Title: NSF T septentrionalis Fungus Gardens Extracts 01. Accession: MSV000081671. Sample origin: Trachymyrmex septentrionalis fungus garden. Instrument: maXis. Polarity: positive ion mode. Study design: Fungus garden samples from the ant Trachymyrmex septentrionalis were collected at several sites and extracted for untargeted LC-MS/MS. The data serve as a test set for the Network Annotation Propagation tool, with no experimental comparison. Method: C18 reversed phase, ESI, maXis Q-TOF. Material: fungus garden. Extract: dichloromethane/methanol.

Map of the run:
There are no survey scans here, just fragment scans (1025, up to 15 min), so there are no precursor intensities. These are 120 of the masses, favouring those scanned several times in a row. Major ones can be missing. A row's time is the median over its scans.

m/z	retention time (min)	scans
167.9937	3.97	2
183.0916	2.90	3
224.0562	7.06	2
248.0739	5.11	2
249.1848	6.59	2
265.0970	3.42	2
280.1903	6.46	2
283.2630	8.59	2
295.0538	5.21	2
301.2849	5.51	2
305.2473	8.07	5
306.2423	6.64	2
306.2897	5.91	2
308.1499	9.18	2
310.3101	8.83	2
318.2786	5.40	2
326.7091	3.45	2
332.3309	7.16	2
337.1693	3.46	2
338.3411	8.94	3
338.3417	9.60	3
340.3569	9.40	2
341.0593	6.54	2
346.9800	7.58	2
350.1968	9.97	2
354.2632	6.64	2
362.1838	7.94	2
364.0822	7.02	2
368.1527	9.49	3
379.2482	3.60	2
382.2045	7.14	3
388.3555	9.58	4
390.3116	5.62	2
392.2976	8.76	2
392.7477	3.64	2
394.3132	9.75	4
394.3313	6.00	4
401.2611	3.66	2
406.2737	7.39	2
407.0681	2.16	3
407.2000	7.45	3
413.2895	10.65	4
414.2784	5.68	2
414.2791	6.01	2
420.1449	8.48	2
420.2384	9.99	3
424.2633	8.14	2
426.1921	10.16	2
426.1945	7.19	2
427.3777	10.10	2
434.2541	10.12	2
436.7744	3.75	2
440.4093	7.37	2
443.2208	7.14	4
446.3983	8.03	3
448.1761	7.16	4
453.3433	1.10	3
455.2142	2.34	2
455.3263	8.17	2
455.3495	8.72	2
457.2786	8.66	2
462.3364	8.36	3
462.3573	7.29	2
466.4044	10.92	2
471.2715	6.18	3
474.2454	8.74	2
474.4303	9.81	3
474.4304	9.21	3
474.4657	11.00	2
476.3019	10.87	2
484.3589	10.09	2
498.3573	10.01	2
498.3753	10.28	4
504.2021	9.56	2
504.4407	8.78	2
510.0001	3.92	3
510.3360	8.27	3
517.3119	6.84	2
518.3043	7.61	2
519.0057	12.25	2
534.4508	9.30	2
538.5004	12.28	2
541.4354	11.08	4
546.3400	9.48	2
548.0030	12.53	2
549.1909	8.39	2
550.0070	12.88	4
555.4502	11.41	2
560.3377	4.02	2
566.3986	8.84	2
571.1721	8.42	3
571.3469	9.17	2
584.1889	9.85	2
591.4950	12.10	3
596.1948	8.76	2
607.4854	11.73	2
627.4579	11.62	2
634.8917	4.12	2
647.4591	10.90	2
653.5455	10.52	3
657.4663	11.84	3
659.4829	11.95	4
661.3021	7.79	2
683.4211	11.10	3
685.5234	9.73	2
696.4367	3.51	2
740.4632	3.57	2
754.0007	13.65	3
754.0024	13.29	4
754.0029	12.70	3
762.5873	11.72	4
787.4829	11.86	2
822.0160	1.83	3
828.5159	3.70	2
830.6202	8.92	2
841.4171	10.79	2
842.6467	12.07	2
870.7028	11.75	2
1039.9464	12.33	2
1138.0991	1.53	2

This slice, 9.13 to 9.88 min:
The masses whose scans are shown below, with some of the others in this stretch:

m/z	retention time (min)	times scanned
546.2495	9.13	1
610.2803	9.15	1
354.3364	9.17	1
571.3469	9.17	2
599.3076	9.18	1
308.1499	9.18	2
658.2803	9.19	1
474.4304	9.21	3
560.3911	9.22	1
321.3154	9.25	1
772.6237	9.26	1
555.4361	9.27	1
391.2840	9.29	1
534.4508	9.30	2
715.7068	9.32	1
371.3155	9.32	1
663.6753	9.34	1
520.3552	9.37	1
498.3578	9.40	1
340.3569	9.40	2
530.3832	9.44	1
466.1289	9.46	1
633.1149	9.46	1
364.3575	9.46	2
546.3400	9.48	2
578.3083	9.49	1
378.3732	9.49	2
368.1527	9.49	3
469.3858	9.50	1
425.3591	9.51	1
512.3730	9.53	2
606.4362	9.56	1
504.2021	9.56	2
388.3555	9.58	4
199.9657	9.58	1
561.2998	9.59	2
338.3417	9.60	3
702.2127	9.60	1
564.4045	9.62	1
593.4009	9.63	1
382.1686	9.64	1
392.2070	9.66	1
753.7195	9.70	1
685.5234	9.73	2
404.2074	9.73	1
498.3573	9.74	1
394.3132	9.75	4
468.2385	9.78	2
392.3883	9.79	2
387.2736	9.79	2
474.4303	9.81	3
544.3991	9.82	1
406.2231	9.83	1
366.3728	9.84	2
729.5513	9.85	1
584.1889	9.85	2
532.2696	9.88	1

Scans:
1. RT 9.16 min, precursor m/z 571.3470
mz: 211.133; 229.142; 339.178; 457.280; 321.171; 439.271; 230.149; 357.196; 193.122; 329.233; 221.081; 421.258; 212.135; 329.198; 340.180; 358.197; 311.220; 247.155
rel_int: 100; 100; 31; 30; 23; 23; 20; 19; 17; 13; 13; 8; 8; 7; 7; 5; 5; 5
Ion formula probably C30H51O10+.
Assigned peaks:
- 193.122: C12H17O2+
- 211.133: C12H19O3+
- 221.081: C12H13O4+
- 229.142: C12H21O4+
- 247.155: C12H23O5+
- 311.220: C18H31O4+
- 329.233: C18H33O5+
- 421.258: C24H37O6+
- 457.280: C24H41O8+

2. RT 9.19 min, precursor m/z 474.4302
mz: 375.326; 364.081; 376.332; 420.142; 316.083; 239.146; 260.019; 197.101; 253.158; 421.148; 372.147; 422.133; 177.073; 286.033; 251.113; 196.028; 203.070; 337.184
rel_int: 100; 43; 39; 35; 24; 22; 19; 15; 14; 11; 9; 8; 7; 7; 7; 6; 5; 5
Ion formula probably C31H56NO2+. Much of the strong signal is not assigned to this ion.

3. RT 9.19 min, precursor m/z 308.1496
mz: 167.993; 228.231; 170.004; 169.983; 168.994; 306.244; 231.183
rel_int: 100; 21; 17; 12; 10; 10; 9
Likely formula C17H25NS2 ([M+H]+, ion C17H26NS2+). Likely class: Benzothiazoles.
Assigned peaks:
- 167.993: C7H6NS2+
Ranked candidates for C17H25NS2 [M+H]+:
- 2-decylsulfanyl-1,3-benzothiazole, CCCCCCCCCCSc1nc2ccccc2s1 (0.37)
- CCCCCCCCC(C)Sc1nc2ccccc2s1 (in silico) (0.03)
- other (0.60)

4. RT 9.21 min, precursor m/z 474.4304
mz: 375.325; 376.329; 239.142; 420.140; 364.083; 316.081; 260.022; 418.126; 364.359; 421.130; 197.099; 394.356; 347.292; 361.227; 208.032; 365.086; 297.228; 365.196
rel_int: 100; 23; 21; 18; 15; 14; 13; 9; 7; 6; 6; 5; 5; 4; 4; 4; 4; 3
Ion formula probably C31H56NO2+.

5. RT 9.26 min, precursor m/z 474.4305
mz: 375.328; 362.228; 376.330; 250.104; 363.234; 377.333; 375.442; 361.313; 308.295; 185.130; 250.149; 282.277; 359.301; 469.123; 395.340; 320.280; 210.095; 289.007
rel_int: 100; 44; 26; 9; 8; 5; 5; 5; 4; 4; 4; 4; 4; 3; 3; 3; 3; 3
Ion formula probably C31H56NO2+. This scan alone may not settle the call.

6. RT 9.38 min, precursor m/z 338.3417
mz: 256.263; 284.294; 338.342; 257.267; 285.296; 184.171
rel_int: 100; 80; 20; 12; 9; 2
Likely formula C22H43NO ([M+H]+, ion C22H44NO+).
Assigned peaks:
- 256.263: C16H34NO+ loss of C6H10
- 284.294: C18H38NO+ loss of C4H6
- 338.342: precursor
Ranked candidates for C22H43NO [M+H]+:
- N-cyclohexylhexadecanamide, CCCCCCCCCCCCCCCC(=O)NC1CCCCC1 (0.21)
- other (0.79)

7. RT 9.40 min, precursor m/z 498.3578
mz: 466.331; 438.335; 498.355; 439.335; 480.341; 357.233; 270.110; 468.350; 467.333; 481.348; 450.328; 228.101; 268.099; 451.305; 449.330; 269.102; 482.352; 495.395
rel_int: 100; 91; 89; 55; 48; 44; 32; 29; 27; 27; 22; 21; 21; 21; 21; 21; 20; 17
Likely formula C31H47NO4 ([M+H]+, ion C31H48NO4+).

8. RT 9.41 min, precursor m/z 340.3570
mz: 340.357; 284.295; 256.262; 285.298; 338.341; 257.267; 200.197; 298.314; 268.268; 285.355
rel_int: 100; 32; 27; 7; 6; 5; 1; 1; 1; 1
Likely formula C22H45NO ([M+H]+, ion C22H46NO+).
Assigned peaks:
- 256.262: C16H34NO+ loss of C6H12
- 284.295: C18H38NO+ loss of C4H8
- 340.357: precursor

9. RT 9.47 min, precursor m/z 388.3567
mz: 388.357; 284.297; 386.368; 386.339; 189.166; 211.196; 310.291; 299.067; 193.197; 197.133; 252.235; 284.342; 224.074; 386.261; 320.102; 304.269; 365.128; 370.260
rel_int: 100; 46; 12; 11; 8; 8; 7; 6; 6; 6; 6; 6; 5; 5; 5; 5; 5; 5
The ion is C26H46NO+. This scan alone may not settle the call.

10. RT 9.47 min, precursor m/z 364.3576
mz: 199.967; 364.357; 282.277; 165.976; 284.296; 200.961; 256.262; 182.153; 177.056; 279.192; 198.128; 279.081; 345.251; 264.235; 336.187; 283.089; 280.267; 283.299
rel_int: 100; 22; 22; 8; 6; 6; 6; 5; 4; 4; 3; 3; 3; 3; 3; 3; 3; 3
Ion formula probably C24H46NO+. This scan alone may not settle the call. Much of the strong signal is not assigned to this ion.

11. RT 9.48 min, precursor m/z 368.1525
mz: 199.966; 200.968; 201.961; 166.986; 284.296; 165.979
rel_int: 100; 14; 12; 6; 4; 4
Ion formula probably C19H30NS3+. Much of the strong signal is not assigned to this ion.

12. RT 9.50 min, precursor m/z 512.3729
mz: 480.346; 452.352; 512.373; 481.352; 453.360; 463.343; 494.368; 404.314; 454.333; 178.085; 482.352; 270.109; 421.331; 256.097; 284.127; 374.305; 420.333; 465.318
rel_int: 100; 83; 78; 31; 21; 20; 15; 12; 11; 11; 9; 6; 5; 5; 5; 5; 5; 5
Ion formula probably C32H50NO4+.
Assigned peaks:
- 178.085: C10H12NO2+
- 256.097: C15H14NO3+
- 284.127: C17H18NO3+
- 374.305: C24H40NO2+
- 404.314: C25H42NO3+
- 421.331: C26H45O4+ loss of C6H5N
- 452.352: C30H46NO2+ loss of C2H4O2
- 453.360: C30H47NO2+•
- 454.333: C29H44NO3+ loss of C3H6O
- 463.343: C31H45NO2+•
- 480.346: C31H46NO3+ loss of CH4O
- 512.373: precursor

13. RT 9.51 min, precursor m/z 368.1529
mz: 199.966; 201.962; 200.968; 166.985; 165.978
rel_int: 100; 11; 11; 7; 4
Ion formula probably C19H30NS3+. Much of the strong signal is not assigned to this ion.

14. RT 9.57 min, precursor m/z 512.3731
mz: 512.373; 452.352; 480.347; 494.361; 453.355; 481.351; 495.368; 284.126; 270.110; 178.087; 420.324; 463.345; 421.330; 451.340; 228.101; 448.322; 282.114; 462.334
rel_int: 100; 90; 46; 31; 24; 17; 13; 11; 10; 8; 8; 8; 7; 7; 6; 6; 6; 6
Ion formula probably C32H50NO4+.
Assigned peaks:
- 178.087: C10H12NO2+
- 228.101: C14H14NO2+
- 421.330: C26H45O4+ loss of C6H5N
- 448.322: C30H42NO2+
- 452.352: C30H46NO2+ loss of C2H4O2
- 462.334: C31H44NO2+
- 480.347: C31H46NO3+ loss of CH4O
- 494.361: C32H48NO3+ loss of H2O
- 495.368: C32H49NO3+•
- 512.373: precursor

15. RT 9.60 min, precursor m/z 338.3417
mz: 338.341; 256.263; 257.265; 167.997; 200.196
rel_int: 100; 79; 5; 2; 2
[M+H]+ of C22H43NO; a weak lead is N-cyclohexylhexadecanamide, CCCCCCCCCCCCCCCC(=O)NC1CCCCC1 or something close to it. This scan alone may not settle the call.
Assigned peaks:
- 256.263: C16H34NO+ loss of C6H10
- 338.341: precursor

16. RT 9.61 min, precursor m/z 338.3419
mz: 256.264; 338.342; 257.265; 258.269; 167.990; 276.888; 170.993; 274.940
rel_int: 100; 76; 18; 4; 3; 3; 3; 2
[M+H]+ of C22H43NO; a weak lead is N-cyclohexylhexadecanamide, CCCCCCCCCCCCCCCC(=O)NC1CCCCC1 or something close to it. This scan alone may not settle the call.
Assigned peaks:
- 256.264: C16H34NO+ loss of C6H10
- 338.342: precursor

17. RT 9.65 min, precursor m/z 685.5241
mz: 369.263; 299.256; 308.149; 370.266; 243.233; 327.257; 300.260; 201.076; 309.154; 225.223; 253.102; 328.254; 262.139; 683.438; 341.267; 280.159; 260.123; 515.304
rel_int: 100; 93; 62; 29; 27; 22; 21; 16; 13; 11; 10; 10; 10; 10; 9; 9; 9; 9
Ion formula probably C39H73O9+.

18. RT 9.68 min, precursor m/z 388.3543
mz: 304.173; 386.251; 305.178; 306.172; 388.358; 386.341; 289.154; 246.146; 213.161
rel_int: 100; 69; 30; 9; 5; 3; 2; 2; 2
The ion is C24H47NNaO+. Another ion of the same compound would help confirm this. Much of the strong signal is not assigned to this ion.

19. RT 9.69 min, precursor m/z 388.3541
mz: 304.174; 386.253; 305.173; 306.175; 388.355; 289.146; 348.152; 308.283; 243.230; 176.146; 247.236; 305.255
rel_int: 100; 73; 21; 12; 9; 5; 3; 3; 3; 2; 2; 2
The ion is C24H47NNaO+. Another ion of the same compound would help confirm this. Much of the strong signal is not assigned to this ion.

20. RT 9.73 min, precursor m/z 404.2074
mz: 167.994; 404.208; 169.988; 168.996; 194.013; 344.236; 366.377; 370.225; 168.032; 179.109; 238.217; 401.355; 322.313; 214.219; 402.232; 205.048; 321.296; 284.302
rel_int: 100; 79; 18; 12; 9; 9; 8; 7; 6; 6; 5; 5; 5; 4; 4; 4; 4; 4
Ion formula probably C23H34NOS2+.
Assigned peaks:
- 167.994: C7H6NS2+
- 238.217: C15H28NO+
- 404.208: precursor

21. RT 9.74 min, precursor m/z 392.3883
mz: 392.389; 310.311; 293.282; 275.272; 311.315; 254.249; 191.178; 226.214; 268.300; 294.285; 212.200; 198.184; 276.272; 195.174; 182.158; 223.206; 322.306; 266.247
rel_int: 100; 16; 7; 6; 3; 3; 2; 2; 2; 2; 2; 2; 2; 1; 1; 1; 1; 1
Likely formula C26H49NO ([M+H]+, ion C26H50NO+). This scan alone may not settle the call.
Assigned peaks:
- 195.174: C13H23O+
- 212.200: C13H26NO+
- 223.206: C15H27O+
- 254.249: C16H32NO+
- 266.247: C17H32NO+
- 268.300: C18H38N+
- 275.272: C20H35+
- 310.311: C20H40NO+ loss of C6H10
Ranked candidates for C26H49NO [M+H]+:
- N-octyloctadeca-9,12-dienamide, CCCCCC=CCC=CCCCCCCCC(=O)NCCCCCCCC (0.13)
- other (0.87)

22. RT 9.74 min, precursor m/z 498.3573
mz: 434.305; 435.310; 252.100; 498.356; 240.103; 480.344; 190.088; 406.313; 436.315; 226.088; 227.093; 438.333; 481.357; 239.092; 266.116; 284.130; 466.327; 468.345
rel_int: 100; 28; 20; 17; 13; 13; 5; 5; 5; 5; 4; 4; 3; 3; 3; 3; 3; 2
Ion formula probably C31H48NO4+.
Assigned peaks:
- 434.305: C29H40NO2+
- 480.344: C31H46NO3+ loss of H2O
- 498.356: precursor

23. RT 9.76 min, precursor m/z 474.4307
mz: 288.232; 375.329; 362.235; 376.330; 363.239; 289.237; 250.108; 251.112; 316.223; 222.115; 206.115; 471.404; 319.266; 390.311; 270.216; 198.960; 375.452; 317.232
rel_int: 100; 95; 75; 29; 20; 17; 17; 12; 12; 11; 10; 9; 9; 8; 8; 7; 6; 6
Ion formula probably C31H56NO2+.

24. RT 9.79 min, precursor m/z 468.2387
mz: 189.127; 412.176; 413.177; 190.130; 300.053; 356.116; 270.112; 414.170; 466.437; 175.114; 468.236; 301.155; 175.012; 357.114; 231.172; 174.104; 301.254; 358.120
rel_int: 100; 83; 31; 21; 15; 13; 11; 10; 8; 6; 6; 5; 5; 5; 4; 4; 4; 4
Ion formula probably C27H34NO6+. This scan alone may not settle the call.
Assigned peaks:
- 189.127: C13H17O+
- 270.112: C16H16NO3+
- 412.176: C23H26NO6+ loss of C4H8
- 468.236: precursor

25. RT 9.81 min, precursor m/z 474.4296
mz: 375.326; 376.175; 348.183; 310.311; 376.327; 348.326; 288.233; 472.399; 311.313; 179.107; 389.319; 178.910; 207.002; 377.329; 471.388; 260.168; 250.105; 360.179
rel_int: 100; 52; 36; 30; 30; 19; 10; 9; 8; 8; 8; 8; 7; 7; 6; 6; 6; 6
Ion formula probably C31H56NO2+.
Assigned peaks:
- 179.107: C11H15O2+
- 288.233: C19H30NO+
- 310.311: C20H40NO+
- 348.326: C23H42NO+
- 375.326: C25H43O2+ loss of C6H13N

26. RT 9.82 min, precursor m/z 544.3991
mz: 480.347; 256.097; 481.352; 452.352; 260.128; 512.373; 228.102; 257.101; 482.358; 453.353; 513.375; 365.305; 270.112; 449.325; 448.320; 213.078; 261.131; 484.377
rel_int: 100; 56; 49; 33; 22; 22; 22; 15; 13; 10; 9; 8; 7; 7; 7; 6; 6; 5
Ion formula probably C33H54NO5+.
Assigned peaks:
- 228.102: C14H14NO2+
- 256.097: C15H14NO3+
- 260.128: C15H18NO3+
- 270.112: C16H16NO3+
- 365.305: C23H41O3+
- 448.320: C30H42NO2+
- 449.325: C27H45O5+ loss of C6H9N
- 452.352: C30H46NO2+ loss of C3H8O3
- 480.347: C31H46NO3+
- 484.377: C31H50NO3+ loss of C2H4O2
- 512.373: C32H50NO4+ loss of CH4O

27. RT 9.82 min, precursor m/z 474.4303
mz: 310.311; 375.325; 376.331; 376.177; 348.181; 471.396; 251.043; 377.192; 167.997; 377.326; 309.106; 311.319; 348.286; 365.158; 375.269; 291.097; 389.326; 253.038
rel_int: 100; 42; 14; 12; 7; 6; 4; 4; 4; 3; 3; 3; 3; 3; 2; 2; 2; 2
Ion formula probably C31H56NO2+.
Assigned peaks:
- 310.311: C20H40NO+
- 375.325: C25H43O2+ loss of C6H13N

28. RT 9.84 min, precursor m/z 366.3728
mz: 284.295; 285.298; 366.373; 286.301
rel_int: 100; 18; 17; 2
[M+H]+ of C24H47NO; a weak lead is N-cyclohexyloctadecanamide, CCCCCCCCCCCCCCCCCC(=O)NC1CCCCC1 or something close to it.
Assigned peaks:
- 284.295: C18H38NO+ loss of C6H10
- 366.373: precursor

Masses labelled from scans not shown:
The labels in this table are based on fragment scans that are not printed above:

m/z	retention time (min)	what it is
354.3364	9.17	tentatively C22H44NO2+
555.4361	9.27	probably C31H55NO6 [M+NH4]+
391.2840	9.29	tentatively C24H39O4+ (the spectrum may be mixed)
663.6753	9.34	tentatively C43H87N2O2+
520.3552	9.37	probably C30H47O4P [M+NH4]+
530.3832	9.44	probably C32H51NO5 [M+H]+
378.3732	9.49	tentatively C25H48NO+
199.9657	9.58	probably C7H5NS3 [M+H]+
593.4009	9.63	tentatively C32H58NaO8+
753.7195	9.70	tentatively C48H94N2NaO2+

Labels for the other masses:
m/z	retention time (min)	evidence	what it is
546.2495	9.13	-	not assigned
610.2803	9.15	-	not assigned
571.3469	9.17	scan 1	tentatively C30H51O10+
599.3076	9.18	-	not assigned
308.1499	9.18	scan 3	probably C17H25NS2 [M+H]+
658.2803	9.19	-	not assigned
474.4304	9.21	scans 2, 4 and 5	tentatively C31H56NO2+ (the spectrum may be mixed)
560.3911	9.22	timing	probably [M+Na]+ of the molecule that gives 555.4361 (C31H55NO6)
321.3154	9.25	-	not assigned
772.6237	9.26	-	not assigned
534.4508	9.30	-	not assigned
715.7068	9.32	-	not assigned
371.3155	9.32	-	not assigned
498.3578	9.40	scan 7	probably C31H47NO4 [M+H]+
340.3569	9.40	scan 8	probably C22H45NO [M+H]+
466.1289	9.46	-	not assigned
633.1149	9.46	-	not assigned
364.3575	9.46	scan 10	tentatively C24H46NO+ (the spectrum may be mixed)
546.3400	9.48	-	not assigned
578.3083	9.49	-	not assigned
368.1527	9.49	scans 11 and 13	tentatively C19H30NS3+ (the spectrum may be mixed)
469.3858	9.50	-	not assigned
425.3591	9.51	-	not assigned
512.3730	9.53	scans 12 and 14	tentatively C32H50NO4+
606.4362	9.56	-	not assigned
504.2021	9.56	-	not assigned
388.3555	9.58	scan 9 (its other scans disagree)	probably C26H46NO+
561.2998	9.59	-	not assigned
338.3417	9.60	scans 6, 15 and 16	tentatively N-cyclohexylhexadecanamide or an isomer, C22H43NO [M+H]+, usually a lab contaminant
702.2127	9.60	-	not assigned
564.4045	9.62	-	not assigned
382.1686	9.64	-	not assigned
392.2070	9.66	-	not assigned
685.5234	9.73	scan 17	tentatively C39H73O9+
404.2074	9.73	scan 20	tentatively C23H34NOS2+
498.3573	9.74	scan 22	tentatively C31H48NO4+
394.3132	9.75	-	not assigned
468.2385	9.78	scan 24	tentatively C27H34NO6+
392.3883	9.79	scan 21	probably C26H49NO [M+H]+
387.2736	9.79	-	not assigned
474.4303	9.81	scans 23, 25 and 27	tentatively C31H56NO2+
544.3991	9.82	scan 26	tentatively C33H54NO5+
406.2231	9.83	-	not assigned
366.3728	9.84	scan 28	tentatively N-cyclohexyloctadecanamide or an isomer, C24H47NO [M+H]+, usually a lab contaminant
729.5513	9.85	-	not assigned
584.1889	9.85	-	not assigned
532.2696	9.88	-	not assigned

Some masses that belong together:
- At 9.27 min, 2 masses probably come from one molecule, C31H55NO6: 555.4361 [M+NH4]+ and 560.3911 [M+Na]+.